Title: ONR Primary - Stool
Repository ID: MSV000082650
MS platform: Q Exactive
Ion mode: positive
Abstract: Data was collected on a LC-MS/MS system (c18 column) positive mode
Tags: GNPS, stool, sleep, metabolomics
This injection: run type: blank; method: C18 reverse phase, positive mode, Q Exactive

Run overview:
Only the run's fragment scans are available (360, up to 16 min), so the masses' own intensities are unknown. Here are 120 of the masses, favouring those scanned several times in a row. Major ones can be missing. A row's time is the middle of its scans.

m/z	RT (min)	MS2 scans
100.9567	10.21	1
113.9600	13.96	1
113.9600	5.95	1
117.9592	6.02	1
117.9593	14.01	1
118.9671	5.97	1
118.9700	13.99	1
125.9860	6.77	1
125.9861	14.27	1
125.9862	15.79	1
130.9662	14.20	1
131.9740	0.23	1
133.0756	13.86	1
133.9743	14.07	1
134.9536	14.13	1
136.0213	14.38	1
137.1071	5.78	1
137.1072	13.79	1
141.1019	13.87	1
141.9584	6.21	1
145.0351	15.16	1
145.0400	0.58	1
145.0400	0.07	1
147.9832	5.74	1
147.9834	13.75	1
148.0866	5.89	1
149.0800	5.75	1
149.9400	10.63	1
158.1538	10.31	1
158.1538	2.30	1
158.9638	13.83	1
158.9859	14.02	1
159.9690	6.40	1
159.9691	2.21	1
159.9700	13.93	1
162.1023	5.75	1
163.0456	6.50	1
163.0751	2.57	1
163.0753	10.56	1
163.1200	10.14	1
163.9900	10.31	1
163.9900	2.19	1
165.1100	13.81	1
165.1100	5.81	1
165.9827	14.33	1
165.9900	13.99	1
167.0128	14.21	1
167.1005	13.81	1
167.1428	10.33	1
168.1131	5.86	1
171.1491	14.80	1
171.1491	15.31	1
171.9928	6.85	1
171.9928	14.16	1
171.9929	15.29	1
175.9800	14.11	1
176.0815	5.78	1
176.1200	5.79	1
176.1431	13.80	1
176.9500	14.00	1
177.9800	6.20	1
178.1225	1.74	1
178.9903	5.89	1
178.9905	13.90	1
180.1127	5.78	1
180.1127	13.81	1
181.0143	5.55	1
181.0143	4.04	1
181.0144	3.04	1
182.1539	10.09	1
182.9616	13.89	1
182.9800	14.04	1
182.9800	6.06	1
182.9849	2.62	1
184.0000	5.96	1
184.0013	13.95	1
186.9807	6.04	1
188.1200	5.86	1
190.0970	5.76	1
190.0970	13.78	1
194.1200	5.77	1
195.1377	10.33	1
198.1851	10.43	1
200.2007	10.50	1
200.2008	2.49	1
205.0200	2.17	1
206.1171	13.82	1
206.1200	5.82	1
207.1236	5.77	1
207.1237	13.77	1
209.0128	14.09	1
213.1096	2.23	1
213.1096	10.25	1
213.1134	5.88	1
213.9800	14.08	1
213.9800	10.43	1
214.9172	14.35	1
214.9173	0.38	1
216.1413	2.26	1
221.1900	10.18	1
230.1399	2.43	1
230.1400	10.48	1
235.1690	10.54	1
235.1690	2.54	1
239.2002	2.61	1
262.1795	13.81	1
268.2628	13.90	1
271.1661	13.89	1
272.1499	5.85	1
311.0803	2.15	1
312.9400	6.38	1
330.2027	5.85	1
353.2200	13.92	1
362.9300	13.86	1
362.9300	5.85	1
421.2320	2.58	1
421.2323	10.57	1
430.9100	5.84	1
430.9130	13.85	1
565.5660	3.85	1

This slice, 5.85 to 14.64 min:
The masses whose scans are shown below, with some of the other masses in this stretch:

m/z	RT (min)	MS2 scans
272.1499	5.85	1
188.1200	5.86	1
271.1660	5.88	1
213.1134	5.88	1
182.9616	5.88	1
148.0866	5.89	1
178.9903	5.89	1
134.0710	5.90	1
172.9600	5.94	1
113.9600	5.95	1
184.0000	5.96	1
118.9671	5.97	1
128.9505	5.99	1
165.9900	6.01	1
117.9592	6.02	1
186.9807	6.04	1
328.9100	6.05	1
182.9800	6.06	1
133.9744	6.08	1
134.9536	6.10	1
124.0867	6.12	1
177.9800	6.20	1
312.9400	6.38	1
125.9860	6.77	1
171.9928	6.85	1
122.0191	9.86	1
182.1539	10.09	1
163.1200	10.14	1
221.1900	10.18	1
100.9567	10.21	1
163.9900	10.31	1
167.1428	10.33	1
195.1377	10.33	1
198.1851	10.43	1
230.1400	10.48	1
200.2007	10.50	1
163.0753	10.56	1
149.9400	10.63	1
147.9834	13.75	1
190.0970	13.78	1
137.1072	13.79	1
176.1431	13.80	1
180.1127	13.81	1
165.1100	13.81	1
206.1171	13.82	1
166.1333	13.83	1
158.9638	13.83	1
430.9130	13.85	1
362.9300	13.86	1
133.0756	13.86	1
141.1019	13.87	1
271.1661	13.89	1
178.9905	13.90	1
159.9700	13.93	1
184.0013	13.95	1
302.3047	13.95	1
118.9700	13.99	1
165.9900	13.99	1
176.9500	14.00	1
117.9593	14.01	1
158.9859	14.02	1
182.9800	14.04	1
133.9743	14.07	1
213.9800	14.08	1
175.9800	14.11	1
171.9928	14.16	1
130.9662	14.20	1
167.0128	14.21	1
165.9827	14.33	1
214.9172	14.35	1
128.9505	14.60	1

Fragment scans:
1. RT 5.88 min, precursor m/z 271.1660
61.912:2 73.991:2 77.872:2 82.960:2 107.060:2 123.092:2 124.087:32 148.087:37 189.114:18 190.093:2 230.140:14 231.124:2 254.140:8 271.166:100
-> Best ion formula, uncertain: C14H19N6+. Confidence 0.58.
Peaks:
  271.166 = C14H19N6+ precursor
  254.140 = C14H16N5+ (loss of NH3)
  230.140 = C12H16N5+ (loss of C2H3N)
  189.114 = C10H13N4+ (loss of C4H6N2)
  148.087 = C8H10N3+
  124.087 = C6H10N3+
  123.092 = C7H11N2+
  107.060 = C6H7N2+

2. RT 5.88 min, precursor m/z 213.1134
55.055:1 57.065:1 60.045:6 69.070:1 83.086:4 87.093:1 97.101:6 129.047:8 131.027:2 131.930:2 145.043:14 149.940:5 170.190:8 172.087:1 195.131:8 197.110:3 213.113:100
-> Best ion formula, uncertain: C12H13N4+. Another ion of the same compound would help confirm this.

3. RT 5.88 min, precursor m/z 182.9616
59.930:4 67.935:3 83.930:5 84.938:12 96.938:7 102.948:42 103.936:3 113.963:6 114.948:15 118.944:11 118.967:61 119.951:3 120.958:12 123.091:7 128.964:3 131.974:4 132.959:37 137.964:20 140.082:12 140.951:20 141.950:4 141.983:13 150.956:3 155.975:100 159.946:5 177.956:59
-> Reads as inorganic or metal-containing ion. Confidence 0.80.

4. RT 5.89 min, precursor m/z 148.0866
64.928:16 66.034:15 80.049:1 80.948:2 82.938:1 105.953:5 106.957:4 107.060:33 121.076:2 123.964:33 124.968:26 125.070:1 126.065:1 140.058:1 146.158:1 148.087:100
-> Best ion formula, uncertain: C8H10N3+.

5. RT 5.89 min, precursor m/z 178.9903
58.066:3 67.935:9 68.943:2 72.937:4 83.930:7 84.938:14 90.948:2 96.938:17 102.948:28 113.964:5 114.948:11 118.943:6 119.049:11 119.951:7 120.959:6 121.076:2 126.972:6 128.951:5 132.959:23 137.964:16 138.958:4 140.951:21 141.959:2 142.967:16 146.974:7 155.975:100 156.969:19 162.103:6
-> Reads as inorganic or metal-containing ion. Confidence 0.80.

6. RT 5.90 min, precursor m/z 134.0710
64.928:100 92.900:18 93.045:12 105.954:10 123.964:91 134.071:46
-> Composition C7H8N3+; not identified further. Some main peaks are unassigned, so the spectrum may be mixed.

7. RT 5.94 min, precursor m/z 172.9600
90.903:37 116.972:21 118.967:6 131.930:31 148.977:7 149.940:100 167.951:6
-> Reads as inorganic or metal-containing ion. Confidence 0.80.

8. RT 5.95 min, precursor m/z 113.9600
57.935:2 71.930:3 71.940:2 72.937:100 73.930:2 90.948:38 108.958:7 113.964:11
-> Reads as inorganic or metal-containing ion. Confidence 0.80.

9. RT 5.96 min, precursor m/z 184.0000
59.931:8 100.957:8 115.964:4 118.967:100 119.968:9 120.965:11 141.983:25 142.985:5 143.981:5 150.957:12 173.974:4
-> Reads as inorganic or metal-containing ion. Confidence 0.80.

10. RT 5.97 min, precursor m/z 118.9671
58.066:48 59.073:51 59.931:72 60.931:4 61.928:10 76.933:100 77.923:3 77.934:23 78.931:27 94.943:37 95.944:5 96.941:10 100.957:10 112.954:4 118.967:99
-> Reads as inorganic or metal-containing ion. Confidence 0.80.

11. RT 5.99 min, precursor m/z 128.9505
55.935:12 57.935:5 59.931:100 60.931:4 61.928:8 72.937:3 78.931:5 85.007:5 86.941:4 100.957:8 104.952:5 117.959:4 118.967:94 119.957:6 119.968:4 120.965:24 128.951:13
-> Reads as inorganic or metal-containing ion. Confidence 0.80.

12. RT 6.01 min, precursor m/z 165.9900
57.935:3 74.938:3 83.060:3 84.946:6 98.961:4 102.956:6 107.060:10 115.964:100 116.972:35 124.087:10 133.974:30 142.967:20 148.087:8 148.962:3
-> Reads as inorganic or metal-containing ion. Confidence 0.80.

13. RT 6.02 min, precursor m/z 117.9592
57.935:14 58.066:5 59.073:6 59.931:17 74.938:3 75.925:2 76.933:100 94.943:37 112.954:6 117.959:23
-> Reads as inorganic or metal-containing ion. Confidence 0.80.

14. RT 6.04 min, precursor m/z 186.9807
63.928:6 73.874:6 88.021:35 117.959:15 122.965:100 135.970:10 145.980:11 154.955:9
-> Reads as inorganic or metal-containing ion. Confidence 0.80.

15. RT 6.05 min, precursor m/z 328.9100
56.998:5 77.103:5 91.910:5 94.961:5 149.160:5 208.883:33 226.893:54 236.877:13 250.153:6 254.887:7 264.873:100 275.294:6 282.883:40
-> Reads as inorganic or metal-containing ion. Confidence 0.80.

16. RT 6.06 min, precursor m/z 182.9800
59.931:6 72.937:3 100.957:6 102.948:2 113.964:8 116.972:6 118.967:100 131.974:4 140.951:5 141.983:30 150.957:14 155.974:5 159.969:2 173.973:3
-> Reads as inorganic or metal-containing ion. Confidence 0.80.

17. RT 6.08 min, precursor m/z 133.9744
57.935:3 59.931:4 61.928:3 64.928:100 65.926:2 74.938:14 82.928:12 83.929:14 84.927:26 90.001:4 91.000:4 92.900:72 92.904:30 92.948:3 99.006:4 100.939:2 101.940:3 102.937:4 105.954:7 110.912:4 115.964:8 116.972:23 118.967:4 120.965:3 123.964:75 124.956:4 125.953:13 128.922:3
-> Reads as inorganic or metal-containing ion. Confidence 0.80.

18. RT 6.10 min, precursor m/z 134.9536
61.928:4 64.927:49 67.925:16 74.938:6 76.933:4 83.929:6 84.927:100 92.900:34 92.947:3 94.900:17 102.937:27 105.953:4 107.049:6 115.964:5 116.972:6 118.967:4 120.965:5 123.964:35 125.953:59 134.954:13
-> Reads as inorganic or metal-containing ion. Confidence 0.80.

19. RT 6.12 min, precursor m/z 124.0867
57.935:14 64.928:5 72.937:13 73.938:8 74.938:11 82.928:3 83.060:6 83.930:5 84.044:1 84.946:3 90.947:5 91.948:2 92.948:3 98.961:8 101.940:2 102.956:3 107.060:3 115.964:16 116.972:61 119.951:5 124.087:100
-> Reads as inorganic or metal-containing ion. Confidence 0.80.

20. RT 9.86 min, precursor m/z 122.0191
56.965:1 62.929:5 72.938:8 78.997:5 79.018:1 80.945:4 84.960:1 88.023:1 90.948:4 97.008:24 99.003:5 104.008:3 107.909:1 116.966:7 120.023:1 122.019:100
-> Losses from the precursor: H2O to 104.008.

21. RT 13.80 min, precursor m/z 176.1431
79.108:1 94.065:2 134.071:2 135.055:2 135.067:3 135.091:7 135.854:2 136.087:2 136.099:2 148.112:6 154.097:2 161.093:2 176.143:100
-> Best ion formula, uncertain: C12H18N+. The call may need more than this one scan.

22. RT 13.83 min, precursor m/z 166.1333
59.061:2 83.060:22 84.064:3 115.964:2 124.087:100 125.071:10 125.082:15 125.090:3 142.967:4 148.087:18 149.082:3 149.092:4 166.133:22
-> Best ion formula, uncertain: C9H16N3+. The call may need more than this one scan. Confidence 0.70.
Peaks:
  166.133 = C9H16N3+ precursor
  124.087 = C6H10N3+ (loss of C3H6)
  83.060 = C4H7N2+ (loss of C5H9N)

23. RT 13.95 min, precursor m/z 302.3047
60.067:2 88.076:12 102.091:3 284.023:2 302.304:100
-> Composition C18H40NO2+; not identified further. Confidence 1.00.
Peaks:
  302.304 = C18H40NO2+ precursor
  102.091 = C5H12NO+
  88.076 = C4H10NO+

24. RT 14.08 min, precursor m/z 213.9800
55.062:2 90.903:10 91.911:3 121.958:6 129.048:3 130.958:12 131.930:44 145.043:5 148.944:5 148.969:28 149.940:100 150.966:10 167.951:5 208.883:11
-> Reads as inorganic or metal-containing ion. Confidence 0.80.

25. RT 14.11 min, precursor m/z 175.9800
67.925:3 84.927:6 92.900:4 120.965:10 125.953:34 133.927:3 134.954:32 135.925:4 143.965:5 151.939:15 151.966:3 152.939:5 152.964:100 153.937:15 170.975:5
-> Reads as inorganic or metal-containing ion. Confidence 0.80.

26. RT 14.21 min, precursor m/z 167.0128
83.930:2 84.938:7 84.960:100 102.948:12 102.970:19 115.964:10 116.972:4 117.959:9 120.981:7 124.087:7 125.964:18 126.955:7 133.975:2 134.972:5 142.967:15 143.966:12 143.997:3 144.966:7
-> Reads as inorganic or metal-containing ion. Confidence 0.80.

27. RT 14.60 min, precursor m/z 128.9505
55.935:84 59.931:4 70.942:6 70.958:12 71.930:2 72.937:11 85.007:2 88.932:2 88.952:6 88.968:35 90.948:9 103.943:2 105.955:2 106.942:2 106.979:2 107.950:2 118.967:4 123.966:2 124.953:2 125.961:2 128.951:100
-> Reads as inorganic or metal-containing ion. Confidence 0.80.

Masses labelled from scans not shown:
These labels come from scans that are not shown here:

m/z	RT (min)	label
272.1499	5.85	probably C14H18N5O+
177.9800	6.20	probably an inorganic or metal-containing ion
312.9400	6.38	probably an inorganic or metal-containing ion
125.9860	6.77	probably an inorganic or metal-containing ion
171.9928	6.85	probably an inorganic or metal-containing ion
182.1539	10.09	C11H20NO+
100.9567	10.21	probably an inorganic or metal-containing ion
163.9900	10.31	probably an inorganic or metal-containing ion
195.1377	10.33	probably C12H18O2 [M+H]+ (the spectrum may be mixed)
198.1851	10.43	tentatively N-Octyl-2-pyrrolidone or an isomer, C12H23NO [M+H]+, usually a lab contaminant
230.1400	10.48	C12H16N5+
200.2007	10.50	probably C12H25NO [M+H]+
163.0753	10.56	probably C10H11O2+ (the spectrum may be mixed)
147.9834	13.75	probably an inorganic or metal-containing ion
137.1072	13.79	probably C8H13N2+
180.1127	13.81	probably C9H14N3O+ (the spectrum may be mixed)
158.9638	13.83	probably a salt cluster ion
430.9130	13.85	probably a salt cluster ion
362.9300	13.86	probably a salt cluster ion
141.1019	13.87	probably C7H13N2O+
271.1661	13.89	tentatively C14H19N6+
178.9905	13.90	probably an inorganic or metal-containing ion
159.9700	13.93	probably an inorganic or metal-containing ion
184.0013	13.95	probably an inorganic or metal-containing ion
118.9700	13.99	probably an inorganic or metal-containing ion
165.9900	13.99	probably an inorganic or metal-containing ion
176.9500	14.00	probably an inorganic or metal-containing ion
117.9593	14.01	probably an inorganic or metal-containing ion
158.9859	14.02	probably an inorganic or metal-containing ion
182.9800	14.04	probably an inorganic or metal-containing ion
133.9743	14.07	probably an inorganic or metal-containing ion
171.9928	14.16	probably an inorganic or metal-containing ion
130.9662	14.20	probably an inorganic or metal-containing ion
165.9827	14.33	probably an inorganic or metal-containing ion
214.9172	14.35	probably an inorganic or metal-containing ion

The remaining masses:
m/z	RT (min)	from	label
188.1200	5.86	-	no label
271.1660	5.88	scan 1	tentatively C14H19N6+
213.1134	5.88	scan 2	tentatively C12H13N4+
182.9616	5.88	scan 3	probably an inorganic or metal-containing ion
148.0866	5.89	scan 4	tentatively C8H10N3+
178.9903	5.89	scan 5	probably an inorganic or metal-containing ion
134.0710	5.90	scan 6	probably C7H8N3+ (the spectrum may be mixed)
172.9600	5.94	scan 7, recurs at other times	probably an inorganic or metal-containing ion (perhaps background, or a peak's tail)
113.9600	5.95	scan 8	probably an inorganic or metal-containing ion
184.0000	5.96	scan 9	probably an inorganic or metal-containing ion
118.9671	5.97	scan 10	probably an inorganic or metal-containing ion
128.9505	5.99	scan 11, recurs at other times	probably an inorganic or metal-containing ion (perhaps background, or a peak's tail)
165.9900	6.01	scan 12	probably an inorganic or metal-containing ion
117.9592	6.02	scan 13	probably an inorganic or metal-containing ion
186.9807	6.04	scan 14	probably an inorganic or metal-containing ion
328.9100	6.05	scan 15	probably an inorganic or metal-containing ion
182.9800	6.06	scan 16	probably an inorganic or metal-containing ion
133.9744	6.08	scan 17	probably an inorganic or metal-containing ion
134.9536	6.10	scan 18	probably an inorganic or metal-containing ion
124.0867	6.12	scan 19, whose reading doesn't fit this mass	no label
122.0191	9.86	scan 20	no label
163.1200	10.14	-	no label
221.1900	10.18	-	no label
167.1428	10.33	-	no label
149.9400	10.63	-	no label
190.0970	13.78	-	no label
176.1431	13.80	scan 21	tentatively C12H18N+
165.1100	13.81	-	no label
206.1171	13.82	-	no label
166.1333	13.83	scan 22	tentatively C9H16N3+
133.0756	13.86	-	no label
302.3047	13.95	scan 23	C18H40NO2+
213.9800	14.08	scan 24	probably an inorganic or metal-containing ion
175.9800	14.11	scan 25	probably an inorganic or metal-containing ion
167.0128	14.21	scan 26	probably an inorganic or metal-containing ion
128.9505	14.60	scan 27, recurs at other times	probably an inorganic or metal-containing ion (perhaps background, or a peak's tail)